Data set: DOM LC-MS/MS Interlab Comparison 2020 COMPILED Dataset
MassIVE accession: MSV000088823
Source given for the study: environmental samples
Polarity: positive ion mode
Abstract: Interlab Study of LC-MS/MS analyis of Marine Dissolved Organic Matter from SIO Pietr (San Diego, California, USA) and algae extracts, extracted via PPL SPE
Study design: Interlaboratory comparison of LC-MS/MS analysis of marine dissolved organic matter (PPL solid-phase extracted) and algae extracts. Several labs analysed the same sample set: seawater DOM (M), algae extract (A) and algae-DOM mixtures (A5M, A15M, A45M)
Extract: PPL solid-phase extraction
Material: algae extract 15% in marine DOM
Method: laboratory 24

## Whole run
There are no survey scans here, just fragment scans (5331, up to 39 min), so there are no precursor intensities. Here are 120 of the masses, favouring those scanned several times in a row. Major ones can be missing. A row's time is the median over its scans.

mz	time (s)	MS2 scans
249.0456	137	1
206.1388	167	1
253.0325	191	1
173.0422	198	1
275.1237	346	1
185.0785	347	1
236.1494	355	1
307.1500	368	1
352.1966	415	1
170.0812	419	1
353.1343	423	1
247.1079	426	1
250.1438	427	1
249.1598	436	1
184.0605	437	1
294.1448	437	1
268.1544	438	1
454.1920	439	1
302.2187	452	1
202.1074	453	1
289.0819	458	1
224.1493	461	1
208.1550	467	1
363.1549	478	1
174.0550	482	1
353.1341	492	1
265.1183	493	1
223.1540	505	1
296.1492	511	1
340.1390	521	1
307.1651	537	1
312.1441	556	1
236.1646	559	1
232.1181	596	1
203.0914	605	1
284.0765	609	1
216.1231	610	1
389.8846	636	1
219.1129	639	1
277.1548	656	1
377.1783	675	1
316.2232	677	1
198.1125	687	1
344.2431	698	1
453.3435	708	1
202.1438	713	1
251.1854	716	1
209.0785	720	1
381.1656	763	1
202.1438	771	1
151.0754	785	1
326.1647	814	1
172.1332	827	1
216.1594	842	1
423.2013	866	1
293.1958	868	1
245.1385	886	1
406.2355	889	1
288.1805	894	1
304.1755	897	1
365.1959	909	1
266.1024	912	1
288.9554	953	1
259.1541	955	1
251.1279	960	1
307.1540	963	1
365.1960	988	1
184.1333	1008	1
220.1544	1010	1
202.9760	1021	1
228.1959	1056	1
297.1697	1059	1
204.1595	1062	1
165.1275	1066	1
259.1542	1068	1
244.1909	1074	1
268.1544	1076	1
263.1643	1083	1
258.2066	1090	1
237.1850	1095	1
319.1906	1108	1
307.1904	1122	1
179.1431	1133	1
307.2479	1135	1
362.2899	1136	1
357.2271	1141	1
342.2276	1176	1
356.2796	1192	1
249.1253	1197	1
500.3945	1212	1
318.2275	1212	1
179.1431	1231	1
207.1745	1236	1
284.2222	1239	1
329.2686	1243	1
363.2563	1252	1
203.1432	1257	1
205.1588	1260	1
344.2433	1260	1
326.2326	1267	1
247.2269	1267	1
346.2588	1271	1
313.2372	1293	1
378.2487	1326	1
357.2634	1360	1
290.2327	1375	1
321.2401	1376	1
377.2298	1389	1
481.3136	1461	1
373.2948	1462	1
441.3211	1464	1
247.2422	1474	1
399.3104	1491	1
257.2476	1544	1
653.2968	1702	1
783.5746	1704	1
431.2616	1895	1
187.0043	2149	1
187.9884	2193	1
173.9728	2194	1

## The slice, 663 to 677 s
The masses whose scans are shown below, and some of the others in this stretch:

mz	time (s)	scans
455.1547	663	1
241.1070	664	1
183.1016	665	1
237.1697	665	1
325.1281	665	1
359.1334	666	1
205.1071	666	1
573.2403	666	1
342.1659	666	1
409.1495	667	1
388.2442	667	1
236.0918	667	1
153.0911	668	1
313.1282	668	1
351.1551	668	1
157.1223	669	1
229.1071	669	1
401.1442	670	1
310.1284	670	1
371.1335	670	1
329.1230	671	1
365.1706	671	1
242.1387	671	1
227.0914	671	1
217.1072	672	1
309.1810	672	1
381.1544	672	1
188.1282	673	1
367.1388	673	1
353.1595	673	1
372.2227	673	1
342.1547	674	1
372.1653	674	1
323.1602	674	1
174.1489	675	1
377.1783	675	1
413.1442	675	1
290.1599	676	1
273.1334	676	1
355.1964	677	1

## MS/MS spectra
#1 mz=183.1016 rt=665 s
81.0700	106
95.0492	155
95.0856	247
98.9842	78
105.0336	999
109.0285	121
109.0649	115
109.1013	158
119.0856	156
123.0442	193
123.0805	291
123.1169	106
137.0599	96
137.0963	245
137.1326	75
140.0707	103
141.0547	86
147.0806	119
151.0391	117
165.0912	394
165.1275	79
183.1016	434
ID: C10H15O3+; most likely C10H14O3 as [M+H]+. No structure assigned.

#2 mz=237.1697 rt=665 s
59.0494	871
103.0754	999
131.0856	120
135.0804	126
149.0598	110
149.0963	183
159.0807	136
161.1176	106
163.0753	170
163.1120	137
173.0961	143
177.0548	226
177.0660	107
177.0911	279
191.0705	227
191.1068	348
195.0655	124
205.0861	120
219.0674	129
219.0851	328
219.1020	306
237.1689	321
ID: C11H25O5+; most likely C11H24O5 as [M+H]+. No structure assigned.

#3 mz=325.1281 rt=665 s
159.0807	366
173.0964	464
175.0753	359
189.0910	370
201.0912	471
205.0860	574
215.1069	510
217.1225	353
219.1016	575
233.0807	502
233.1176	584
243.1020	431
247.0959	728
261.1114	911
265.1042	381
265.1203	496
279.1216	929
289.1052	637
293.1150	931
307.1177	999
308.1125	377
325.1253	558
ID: Losses from the precursor: H2O to 307.1177, CH2O2 + H2O to 261.1114. C16H21O7+; most likely C16H20O7 as [M+H]+. No structure assigned.

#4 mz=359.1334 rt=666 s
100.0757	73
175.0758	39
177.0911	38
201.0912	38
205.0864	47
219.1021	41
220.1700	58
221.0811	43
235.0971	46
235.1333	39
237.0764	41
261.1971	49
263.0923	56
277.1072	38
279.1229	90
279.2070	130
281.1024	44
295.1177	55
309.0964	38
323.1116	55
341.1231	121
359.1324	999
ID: Losses from the precursor: H2O to 341.1231, 2 H2O to 323.1116, CH2O2 + H2O to 295.1177. Low-mass fragments fit 100.0757 C5H10NO+.

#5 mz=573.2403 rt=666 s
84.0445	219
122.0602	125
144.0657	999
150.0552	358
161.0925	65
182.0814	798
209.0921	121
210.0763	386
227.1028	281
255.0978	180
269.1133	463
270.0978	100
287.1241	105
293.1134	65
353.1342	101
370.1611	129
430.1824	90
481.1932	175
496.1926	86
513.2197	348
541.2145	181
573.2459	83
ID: Composition C24H37N4O12+; not identified further.

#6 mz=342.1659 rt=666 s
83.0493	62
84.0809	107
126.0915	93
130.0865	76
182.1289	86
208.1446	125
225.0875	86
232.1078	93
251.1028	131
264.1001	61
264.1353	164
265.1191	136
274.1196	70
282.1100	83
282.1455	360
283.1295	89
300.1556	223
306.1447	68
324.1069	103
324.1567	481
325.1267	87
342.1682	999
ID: Losses from the precursor: H2O to 324.1567, C2H2O to 300.1556, C2H4O2 to 282.1455, C3H9NO2 to 251.1028. Peaks explained: 300.1556 C13H22N3O5+, 282.1455 C13H20N3O4+. C15H24N3O6+; most likely C15H23N3O6 as [M+H]+. No structure assigned. Likely class: Carboxylic acids and derivatives.

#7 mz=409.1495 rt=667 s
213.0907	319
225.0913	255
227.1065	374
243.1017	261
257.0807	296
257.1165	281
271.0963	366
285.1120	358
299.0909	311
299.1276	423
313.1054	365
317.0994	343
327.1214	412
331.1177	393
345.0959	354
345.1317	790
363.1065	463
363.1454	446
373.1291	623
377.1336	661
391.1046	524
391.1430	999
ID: Losses from the precursor: 2 H2O to 373.1291, CH2O2 to 363.1454. C20H25O9+; most likely C20H24O9 as [M+H]+. No structure assigned.

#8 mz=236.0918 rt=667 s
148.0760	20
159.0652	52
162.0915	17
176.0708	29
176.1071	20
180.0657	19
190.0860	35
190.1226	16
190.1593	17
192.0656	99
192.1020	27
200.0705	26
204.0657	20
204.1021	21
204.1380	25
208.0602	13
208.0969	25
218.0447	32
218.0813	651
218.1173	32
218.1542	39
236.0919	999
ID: Composition C12H14NO4+; not identified further. Possibly formed in the source.

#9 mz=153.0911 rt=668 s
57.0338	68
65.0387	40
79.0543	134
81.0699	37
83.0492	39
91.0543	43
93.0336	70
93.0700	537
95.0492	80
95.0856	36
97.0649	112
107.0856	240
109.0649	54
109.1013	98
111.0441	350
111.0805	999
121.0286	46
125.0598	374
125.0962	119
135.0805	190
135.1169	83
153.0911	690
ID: Composition C9H13O2+; not identified further.

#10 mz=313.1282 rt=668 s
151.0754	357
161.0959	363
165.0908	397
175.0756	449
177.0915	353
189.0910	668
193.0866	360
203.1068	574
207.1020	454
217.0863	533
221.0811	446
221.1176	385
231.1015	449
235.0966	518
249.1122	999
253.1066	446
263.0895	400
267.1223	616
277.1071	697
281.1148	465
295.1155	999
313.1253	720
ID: Losses from the precursor: 2 H2O to 277.1071, CH2O2 to 267.1223, C2H4O2 to 253.1066, CH2O2 + H2O to 249.1122. Low-mass fragments fit 161.0959 C11H13O+, 151.0754 C9H11O2+.

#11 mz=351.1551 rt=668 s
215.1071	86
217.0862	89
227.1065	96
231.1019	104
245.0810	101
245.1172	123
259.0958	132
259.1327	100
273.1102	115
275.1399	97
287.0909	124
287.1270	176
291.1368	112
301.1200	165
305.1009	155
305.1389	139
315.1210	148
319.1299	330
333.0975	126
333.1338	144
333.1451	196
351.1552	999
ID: Losses from the precursor: H2O to 333.1451, CH4O to 319.1299. Ion formula probably C17H23N2O6+.

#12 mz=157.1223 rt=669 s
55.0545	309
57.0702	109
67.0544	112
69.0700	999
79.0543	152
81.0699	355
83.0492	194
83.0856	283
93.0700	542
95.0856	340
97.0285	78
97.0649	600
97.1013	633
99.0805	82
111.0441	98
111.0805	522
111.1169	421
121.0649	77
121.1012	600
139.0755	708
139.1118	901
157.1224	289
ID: Assigned product ions: 139.1118 C9H15O+, 97.1013 C7H13+, 97.0649 C6H9O+, 69.0700 C5H9+. C9H17O2+; most likely C9H16O2 as [M+H]+. No structure assigned.
Ranked candidates for C9H16O2 [M+H]+: Hept-trans-2-en-1-yl acetate, CCCCC=CCOC(C)=O 0.03; hex-2-en-1-yl propanoate, CCCC=CCOC(=O)CC 0.03; Delta-nonalactone, CCCCC1CCCC(=O)O1 0.03; Allyl hexanoate, C=CCOC(=O)CCCCC 0.03; none of these 0.88

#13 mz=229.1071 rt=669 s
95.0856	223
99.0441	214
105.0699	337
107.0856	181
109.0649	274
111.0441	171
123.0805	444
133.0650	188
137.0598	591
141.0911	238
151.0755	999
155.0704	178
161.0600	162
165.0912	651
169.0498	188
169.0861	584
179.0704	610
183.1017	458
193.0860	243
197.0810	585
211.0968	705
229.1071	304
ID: C11H17O5+; most likely C11H16O5 as [M+H]+. No structure assigned.

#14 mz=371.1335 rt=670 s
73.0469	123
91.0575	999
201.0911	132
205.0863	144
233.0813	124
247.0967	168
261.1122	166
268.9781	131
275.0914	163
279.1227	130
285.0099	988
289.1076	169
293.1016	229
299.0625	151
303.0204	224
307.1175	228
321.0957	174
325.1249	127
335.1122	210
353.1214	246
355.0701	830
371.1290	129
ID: Losses from the precursor: 2 H2O to 335.1122, CH2O2 + H2O to 307.1175. C17H23O9+; most likely C17H22O9 as [M+H]+. No structure assigned.

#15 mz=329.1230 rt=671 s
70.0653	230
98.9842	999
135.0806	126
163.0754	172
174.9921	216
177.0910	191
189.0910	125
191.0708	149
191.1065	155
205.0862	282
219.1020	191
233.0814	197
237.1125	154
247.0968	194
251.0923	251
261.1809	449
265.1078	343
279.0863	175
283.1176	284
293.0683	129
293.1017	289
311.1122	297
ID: Losses from the precursor: H2O to 311.1122, 2 H2O to 293.1017, CH2O2 to 283.1176, CH2O2 + H2O to 265.1078. Low-mass fragments fit 135.0806 C9H11O+, 70.0653 C4H8N+.

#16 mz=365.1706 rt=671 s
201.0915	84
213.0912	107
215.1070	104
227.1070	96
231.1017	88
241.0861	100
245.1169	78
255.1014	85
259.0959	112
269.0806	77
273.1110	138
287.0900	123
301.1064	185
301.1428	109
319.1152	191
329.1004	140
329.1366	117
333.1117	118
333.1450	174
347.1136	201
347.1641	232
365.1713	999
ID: Likely calcium adduct ion: CaC12H29N4O6+.

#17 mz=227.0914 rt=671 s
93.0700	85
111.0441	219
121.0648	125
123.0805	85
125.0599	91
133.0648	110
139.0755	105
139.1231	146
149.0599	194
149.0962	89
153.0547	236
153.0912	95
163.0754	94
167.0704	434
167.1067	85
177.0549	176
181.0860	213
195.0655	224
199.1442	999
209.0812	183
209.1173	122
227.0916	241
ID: Losses from the precursor: H2O to 209.0812, CH4O to 195.0655, CH2O2 to 181.0860, C2H4O2 to 167.0704. Assigned product ions: 195.0655 C10H11O4+, 167.0704 C9H11O3+, 153.0547 C8H9O3+. C11H15O5+; most likely C11H14O5 as [M+H]+. No structure assigned.

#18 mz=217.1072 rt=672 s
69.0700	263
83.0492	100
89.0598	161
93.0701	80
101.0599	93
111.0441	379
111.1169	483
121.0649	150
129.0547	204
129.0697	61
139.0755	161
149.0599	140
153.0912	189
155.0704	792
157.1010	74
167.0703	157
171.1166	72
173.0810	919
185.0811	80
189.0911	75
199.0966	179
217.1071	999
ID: Peaks explained: 173.0810 C8H13O4+, 155.0704 C8H11O3+. Ion formula probably C10H17O5+.

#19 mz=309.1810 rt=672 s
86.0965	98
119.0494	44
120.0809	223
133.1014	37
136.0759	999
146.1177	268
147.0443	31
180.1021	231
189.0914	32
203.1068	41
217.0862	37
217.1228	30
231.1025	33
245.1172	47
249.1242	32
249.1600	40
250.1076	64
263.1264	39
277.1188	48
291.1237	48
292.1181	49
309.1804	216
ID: Peaks explained: 146.1177 C7H16NO2+, 136.0759 C8H10NO+. C16H25N2O4+; most likely C16H24N2O4 as [M+H]+. No structure assigned. Likely class: Carboxylic acids and derivatives.

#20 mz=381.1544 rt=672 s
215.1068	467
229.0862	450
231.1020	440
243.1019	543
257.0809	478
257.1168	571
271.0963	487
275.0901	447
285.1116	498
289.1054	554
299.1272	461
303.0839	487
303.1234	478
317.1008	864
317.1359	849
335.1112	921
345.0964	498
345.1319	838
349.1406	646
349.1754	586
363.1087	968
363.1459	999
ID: C19H25O8+; most likely C19H24O8 as [M+H]+. No structure assigned.

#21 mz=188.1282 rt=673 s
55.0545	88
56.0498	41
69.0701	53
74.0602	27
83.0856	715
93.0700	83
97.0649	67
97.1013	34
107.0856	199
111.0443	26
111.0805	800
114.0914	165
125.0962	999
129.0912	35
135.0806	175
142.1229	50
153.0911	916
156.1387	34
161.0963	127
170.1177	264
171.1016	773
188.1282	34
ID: Composition C9H18NO3+; not identified further.

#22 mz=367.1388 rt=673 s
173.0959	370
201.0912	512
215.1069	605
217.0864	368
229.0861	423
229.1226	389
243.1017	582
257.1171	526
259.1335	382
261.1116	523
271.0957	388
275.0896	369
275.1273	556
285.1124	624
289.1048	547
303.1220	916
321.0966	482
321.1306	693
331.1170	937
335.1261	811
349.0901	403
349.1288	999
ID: C18H23O8+; most likely C18H22O8 as [M+H]+. No structure assigned.

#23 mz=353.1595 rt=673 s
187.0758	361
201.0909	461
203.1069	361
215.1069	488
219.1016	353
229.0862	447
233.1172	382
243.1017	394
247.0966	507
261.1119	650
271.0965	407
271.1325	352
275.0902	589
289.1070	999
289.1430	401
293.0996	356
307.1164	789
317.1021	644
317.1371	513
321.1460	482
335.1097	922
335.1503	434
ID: Assigned product ions: 289.1070 C16H17O5+, 261.1119 C15H17O4+, 247.0966 C14H15O4+, 215.1069 C14H15O2+. C18H25O7+; most likely C18H24O7 as [M+H]+. No structure assigned.

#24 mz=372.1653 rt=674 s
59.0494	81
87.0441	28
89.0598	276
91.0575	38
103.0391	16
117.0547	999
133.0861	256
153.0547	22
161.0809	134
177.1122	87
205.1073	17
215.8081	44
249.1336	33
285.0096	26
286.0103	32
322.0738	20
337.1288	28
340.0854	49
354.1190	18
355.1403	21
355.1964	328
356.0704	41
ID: Ion formula probably C17H26NO8+.

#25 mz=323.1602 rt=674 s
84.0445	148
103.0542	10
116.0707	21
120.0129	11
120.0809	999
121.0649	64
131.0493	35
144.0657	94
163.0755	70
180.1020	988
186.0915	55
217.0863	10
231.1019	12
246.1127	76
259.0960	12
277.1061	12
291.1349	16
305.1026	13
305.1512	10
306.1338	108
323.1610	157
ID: Assigned ions: 306.1338 C16H20NO5+, 246.1127 C14H16NO3+, 180.1020 C10H14NO2+, 144.0657 C6H10NO3+, 120.0809 C8H10N+, 84.0445 C4H6NO+. Composition C16H23N2O5+; not identified further. Likely class: Carboxylic acids and derivatives.

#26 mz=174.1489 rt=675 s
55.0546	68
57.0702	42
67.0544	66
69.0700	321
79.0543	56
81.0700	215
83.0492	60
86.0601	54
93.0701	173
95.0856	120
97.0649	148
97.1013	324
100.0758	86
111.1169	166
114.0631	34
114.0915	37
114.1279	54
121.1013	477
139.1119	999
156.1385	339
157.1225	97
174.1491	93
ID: Composition C9H20NO2+; not identified further. Likely class: Fatty Acyls.

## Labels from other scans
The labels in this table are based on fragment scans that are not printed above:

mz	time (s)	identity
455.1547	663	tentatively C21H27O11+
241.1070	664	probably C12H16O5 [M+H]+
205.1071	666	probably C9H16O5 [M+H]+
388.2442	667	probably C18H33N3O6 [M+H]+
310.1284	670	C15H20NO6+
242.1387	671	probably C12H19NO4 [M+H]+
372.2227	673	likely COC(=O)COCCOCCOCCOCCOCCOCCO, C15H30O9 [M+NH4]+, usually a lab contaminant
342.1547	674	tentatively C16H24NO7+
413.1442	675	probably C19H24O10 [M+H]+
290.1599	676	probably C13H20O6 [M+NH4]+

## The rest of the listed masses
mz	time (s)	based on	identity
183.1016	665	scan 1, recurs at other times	probably C10H14O3 [M+H]+ (perhaps background, or a peak's tail)
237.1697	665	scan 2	probably C11H24O5 [M+H]+
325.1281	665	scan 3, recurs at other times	probably C16H20O7 [M+H]+ (perhaps background, or a peak's tail)
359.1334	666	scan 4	unknown
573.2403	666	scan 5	C24H37N4O12+
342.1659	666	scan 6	probably C15H23N3O6 [M+H]+
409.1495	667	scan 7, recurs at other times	probably C20H24O9 [M+H]+ (perhaps background, or a peak's tail)
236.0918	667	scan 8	C12H14NO4+
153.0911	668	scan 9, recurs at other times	C9H13O2+ (perhaps background, or a peak's tail)
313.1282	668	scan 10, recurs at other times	unknown (perhaps background, or a peak's tail)
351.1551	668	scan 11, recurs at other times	tentatively C17H23N2O6+ (perhaps background, or a peak's tail)
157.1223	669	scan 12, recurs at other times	probably C9H16O2 [M+H]+ (perhaps background, or a peak's tail)
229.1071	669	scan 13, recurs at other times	probably C11H16O5 [M+H]+ (perhaps background, or a peak's tail)
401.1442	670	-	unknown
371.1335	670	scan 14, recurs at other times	probably C17H22O9 [M+H]+ (perhaps background, or a peak's tail)
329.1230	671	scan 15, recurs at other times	unknown (perhaps background, or a peak's tail)
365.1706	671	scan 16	probably a calcium adduct ion
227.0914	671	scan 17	probably C11H14O5 [M+H]+
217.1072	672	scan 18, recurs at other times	tentatively C10H17O5+ (perhaps background, or a peak's tail)
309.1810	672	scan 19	probably C16H24N2O4 [M+H]+
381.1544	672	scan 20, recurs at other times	probably C19H24O8 [M+H]+ (perhaps background, or a peak's tail)
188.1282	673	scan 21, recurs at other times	C9H18NO3+ (perhaps background, or a peak's tail)
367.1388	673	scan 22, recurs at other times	probably C18H22O8 [M+H]+ (perhaps background, or a peak's tail)
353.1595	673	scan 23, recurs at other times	probably C18H24O7 [M+H]+ (perhaps background, or a peak's tail)
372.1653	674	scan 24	tentatively C17H26NO8+
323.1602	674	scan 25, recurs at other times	C16H23N2O5+ (perhaps background, or a peak's tail)
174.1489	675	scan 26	C9H20NO2+
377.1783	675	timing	probably [M+Na]+ of the molecule that gives 372.2227 (likely COC(=O)COCCOCCOCCOCCOCCOCCO), usually a lab contaminant
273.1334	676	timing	probably [M+H]+ of the molecule that gives 290.1599 (C13H20O6)
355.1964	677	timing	probably [M+H]+ of the molecule that gives 372.2227 (likely COC(=O)COCCOCCOCCOCCOCCOCCO), usually a lab contaminant

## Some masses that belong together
- At 673 s, 3 masses probably come from one molecule, likely COC(=O)COCCOCCOCCOCCOCCOCCO (C15H30O9), usually a lab contaminant: 372.2227 [M+NH4]+, 355.1964 [M+H]+ and 377.1783 [M+Na]+.
- At 676 s, 2 masses probably come from one molecule, C13H20O6: 290.1599 [M+NH4]+ and 273.1334 [M+H]+.